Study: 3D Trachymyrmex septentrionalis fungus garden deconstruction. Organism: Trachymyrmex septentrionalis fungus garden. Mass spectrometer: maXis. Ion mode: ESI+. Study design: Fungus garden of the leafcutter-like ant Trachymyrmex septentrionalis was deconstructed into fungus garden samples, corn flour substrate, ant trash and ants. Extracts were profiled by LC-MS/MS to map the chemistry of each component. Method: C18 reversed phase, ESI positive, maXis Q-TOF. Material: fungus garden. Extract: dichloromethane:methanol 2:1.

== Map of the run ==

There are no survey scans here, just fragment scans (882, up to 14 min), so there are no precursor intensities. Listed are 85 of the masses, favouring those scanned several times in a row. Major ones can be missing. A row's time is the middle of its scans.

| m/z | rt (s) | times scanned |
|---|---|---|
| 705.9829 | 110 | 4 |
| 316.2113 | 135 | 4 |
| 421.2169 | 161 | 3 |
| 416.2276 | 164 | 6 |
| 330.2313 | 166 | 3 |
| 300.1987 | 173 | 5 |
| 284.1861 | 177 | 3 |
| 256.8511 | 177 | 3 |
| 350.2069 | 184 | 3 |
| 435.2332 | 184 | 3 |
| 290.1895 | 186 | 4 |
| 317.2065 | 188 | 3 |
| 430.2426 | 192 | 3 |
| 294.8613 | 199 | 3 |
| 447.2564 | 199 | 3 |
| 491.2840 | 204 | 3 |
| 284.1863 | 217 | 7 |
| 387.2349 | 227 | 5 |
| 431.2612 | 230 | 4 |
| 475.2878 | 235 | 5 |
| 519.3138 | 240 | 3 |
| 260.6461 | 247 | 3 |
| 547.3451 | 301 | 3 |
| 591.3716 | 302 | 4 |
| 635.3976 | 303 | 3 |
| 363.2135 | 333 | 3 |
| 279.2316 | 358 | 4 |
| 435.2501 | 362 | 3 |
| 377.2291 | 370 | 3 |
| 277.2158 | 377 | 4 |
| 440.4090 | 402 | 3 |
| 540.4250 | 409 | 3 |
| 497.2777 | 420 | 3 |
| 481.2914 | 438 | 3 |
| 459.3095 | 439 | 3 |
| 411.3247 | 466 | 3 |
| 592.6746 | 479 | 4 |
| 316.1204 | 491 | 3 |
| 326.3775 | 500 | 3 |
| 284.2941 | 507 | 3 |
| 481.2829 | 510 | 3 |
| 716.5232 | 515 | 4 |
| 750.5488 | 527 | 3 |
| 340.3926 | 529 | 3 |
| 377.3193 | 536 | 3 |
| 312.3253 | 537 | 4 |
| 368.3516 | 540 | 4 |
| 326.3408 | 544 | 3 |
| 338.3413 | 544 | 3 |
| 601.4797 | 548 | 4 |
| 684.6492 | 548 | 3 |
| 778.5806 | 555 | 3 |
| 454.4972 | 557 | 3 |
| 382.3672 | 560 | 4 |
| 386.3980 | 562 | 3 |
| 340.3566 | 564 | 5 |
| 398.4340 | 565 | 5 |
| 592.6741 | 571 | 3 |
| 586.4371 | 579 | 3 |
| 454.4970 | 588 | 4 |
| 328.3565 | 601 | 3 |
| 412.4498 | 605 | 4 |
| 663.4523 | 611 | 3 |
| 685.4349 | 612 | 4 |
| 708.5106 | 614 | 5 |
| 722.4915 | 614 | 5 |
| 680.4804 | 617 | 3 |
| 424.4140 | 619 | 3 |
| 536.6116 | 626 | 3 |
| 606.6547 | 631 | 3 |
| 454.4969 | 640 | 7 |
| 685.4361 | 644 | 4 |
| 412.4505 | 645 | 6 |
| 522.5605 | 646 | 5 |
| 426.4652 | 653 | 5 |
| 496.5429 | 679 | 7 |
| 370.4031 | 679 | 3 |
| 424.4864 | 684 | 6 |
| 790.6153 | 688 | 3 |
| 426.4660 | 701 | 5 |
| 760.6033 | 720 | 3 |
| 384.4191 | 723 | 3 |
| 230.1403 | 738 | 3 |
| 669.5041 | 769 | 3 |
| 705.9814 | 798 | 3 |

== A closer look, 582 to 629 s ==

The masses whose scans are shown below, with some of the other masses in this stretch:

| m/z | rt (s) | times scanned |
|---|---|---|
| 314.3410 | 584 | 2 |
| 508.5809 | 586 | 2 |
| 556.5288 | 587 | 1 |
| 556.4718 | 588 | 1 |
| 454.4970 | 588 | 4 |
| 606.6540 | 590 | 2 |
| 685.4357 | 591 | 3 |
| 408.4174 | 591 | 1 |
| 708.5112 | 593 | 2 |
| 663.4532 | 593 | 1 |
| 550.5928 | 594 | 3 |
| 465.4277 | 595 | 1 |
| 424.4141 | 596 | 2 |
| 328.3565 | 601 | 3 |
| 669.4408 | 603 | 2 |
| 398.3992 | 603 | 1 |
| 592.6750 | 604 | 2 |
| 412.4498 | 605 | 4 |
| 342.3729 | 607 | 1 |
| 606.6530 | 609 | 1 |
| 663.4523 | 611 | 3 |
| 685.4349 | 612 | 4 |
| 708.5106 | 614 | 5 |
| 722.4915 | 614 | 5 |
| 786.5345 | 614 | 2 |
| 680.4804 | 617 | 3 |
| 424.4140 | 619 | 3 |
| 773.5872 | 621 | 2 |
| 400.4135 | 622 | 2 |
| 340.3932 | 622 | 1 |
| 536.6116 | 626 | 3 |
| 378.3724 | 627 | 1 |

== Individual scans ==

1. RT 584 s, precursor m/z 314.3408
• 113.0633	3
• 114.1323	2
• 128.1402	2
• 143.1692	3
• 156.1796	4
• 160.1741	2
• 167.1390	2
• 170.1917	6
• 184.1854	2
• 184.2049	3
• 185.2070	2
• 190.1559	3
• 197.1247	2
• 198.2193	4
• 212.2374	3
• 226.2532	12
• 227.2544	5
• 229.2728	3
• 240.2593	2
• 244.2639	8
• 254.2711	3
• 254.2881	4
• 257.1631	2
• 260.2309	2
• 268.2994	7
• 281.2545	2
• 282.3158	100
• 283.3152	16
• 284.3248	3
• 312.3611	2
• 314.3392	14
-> Tentative composition C20H44NO+. A better scan would help confirm this. (p = 0.80).
Peak formulas, by exact mass: m/z 170.1917 C11H24N+; m/z 226.2532 C15H32N+; m/z 244.2639 C15H34NO+; m/z 268.2994 C18H38N+; m/z 282.3158 C19H40N+; m/z 314.3392 precursor

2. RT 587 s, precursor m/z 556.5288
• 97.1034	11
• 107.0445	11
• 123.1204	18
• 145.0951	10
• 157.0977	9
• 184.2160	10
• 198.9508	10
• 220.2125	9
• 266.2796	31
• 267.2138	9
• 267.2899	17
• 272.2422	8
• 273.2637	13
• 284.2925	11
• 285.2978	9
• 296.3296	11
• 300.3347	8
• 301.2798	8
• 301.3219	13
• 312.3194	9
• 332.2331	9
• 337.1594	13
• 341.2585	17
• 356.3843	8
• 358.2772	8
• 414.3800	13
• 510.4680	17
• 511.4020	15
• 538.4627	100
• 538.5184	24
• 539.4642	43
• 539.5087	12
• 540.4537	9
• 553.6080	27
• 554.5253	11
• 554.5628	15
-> Tentative composition C34H70NO4+.

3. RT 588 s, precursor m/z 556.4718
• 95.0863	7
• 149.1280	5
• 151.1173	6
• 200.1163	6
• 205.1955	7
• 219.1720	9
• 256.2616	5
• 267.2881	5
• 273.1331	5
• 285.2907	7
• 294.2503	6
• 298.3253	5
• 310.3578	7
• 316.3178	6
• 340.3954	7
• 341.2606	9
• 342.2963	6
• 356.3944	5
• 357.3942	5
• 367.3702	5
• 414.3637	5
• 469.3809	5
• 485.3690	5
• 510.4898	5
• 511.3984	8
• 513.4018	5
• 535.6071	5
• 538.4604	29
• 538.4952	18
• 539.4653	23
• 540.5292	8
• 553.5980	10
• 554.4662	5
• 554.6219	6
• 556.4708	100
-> Tentative composition C36H62NO3+.

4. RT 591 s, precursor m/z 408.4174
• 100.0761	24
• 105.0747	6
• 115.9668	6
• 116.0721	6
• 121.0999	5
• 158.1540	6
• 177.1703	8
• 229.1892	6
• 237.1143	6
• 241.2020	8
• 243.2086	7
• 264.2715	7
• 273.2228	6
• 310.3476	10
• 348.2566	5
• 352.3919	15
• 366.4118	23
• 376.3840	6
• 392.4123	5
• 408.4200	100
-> Tentative composition C27H54NO+. A better scan would help confirm this.

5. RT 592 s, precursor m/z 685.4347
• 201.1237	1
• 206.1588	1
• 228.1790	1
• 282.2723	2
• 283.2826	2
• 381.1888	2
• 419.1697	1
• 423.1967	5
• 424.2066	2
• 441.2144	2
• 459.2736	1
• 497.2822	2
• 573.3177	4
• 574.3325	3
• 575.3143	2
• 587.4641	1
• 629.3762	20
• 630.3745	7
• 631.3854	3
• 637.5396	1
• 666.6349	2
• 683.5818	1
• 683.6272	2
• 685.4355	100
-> Ion formula C42H63NaO4P+; adduct and structure open. Another ion of the same compound would help confirm this.

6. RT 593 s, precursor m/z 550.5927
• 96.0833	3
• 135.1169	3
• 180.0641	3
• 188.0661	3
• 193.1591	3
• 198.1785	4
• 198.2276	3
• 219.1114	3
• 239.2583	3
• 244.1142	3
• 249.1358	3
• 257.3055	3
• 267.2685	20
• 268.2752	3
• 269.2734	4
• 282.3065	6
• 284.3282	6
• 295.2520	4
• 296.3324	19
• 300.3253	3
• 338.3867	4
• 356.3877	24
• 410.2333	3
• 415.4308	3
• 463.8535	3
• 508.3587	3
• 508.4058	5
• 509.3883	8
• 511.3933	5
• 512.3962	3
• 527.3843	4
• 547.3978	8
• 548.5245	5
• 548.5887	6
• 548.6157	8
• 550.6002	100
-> Candidate ion formulas, none certain: C37H76NO+ 0.42. Small ions: 135.1169 C10H15+.

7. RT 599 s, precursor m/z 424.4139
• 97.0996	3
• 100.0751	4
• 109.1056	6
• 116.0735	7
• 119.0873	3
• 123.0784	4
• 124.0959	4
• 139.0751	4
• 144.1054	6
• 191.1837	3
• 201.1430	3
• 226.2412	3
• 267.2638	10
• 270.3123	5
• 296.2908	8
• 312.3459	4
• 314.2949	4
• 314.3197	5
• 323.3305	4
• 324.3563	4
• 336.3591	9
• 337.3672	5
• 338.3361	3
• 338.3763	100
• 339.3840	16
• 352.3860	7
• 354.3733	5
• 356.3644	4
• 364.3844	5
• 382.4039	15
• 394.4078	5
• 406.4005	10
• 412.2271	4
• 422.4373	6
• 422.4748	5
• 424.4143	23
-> Ion formula C27H54NO2+; adduct and structure open.

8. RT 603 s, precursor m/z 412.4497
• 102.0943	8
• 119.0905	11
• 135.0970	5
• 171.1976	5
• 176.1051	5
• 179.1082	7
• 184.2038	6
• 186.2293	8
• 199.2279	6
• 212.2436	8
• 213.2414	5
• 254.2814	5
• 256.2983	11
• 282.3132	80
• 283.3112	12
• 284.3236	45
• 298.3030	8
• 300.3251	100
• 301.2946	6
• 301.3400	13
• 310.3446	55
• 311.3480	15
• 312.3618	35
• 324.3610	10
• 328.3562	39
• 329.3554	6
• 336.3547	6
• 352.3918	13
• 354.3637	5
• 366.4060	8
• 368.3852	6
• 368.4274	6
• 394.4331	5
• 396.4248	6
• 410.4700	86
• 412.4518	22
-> Tentative composition C27H58NO+.

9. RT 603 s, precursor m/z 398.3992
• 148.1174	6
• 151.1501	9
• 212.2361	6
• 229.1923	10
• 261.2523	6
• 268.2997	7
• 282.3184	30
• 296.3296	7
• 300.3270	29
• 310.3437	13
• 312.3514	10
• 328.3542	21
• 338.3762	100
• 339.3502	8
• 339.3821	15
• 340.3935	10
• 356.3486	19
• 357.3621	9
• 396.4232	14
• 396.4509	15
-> Ion formula C25H52NO2+; adduct and structure open. A better scan would help confirm this.

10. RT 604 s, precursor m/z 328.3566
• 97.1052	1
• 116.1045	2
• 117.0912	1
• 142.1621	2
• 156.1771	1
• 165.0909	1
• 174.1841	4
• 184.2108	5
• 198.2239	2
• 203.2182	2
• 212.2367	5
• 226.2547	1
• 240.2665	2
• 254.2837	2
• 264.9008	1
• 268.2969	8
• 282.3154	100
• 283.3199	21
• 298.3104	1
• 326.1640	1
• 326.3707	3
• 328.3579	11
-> Likely formula C21H45NO ([M+H]+, ion C21H46NO+). A better scan would help confirm this. (p = 0.84).
Peak formulas, by exact mass: m/z 212.2367 C14H30N+; m/z 282.3154 C19H40N+; m/z 328.3579 precursor

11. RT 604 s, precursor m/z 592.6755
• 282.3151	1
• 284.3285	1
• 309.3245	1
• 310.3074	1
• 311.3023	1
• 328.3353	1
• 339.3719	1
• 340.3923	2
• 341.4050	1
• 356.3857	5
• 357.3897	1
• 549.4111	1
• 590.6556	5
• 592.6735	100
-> Ion formula C41H86N+; adduct and structure open. A better scan would help confirm this.

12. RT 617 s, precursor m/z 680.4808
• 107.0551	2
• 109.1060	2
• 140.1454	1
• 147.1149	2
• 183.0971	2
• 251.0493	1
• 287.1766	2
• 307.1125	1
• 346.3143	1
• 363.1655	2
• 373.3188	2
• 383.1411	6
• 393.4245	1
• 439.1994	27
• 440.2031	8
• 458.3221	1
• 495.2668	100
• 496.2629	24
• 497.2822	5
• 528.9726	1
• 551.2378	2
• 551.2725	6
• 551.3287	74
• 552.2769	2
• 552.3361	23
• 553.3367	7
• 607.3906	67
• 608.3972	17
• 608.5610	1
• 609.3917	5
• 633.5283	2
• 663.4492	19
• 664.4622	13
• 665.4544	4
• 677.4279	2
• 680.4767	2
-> Ion formula C42H67NO4P+; adduct and structure open. (p = 0.94). Likely class: Organic phosphoric acids and derivatives.
Peak formulas, by exact mass: m/z 383.1411 C22H24O4P+; m/z 495.2668 C30H40O4P+; m/z 496.2629 C29H39NO4P+; m/z 497.2822 C30H42O4P+; m/z 551.3287 C34H48O4P+; m/z 552.3361 C34H49O4P+•; m/z 607.3906 C38H56O4P+; m/z 608.3972 C38H57O4P+•; m/z 664.4622 C42H65O4P+•; m/z 680.4767 precursor

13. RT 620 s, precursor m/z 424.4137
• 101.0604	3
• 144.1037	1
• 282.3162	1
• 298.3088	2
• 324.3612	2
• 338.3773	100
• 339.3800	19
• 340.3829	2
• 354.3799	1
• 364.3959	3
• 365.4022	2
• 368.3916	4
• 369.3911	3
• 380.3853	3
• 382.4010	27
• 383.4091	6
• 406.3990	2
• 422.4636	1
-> Ion formula C27H54NO2+; adduct and structure open. A better scan would help confirm this. (p = 0.96).
Peak formulas, by exact mass: m/z 338.3773 C23H48N+

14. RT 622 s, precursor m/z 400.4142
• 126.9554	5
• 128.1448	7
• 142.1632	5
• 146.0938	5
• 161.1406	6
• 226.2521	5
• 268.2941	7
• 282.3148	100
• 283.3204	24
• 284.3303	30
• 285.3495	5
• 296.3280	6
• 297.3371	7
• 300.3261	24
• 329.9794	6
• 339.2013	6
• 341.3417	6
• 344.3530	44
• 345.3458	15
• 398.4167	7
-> Tentative composition C25H54NO2+. A better scan would help confirm this. (p = 0.77).
Peak formulas, by exact mass: m/z 128.1448 C8H18N+; m/z 282.3148 C19H40N+; m/z 284.3303 C19H42N+; m/z 300.3261 C19H42NO+; m/z 341.3417 C22H45O2+; m/z 344.3530 C21H46NO2+

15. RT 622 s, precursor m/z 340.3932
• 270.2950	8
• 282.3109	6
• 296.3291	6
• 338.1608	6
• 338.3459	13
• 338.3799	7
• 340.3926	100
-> Tentative composition C23H50N+.

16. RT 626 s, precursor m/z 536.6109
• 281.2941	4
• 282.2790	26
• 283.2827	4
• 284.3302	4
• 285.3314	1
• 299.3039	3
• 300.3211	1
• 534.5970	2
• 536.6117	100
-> Tentative composition C37H78N+.

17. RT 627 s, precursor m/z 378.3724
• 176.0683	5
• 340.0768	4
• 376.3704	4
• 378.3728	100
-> Tentative composition C25H48NO+. A better scan would help confirm this.

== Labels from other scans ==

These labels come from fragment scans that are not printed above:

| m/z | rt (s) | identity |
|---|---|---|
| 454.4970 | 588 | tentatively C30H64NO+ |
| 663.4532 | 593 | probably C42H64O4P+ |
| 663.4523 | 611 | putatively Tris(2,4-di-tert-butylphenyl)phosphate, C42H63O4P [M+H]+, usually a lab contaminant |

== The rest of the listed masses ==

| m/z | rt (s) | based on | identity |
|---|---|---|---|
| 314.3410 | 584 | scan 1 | tentatively C20H44NO+ |
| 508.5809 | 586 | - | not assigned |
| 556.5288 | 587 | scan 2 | tentatively C34H70NO4+ |
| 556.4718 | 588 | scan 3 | tentatively C36H62NO3+ |
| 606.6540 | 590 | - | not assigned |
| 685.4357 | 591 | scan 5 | probably C42H63NaO4P+ |
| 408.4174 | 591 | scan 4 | tentatively C27H54NO+ |
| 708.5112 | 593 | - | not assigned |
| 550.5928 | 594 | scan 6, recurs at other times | not assigned (perhaps background, or a peak's tail) |
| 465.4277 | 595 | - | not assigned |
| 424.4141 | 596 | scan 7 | probably C27H54NO2+ |
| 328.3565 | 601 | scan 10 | probably C21H45NO [M+H]+ |
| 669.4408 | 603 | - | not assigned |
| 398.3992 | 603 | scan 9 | probably C25H52NO2+ |
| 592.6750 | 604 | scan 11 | probably C41H86N+ |
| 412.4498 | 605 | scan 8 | tentatively C27H58NO+ |
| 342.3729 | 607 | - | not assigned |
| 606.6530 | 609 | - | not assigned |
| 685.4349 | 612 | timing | probably [M+Na]+ of the molecule that gives 663.4523 (putatively Tris(2,4-di-tert-butylphenyl)phosphate), usually a lab contaminant |
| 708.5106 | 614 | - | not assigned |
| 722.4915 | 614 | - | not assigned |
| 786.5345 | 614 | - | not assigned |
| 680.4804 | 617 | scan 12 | C42H67NO4P+ |
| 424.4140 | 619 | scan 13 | probably C27H54NO2+ |
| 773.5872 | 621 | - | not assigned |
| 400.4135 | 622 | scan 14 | tentatively C25H54NO2+ |
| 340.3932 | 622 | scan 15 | tentatively C23H50N+ |
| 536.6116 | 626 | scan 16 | tentatively C37H78N+ |
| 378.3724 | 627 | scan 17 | tentatively C25H48NO+ |

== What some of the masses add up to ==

- At 611 s, 2 masses probably come from one molecule, putatively Tris(2,4-di-tert-butylphenyl)phosphate (C42H63O4P), usually a lab contaminant: 663.4523 [M+H]+ and 685.4349 [M+Na]+.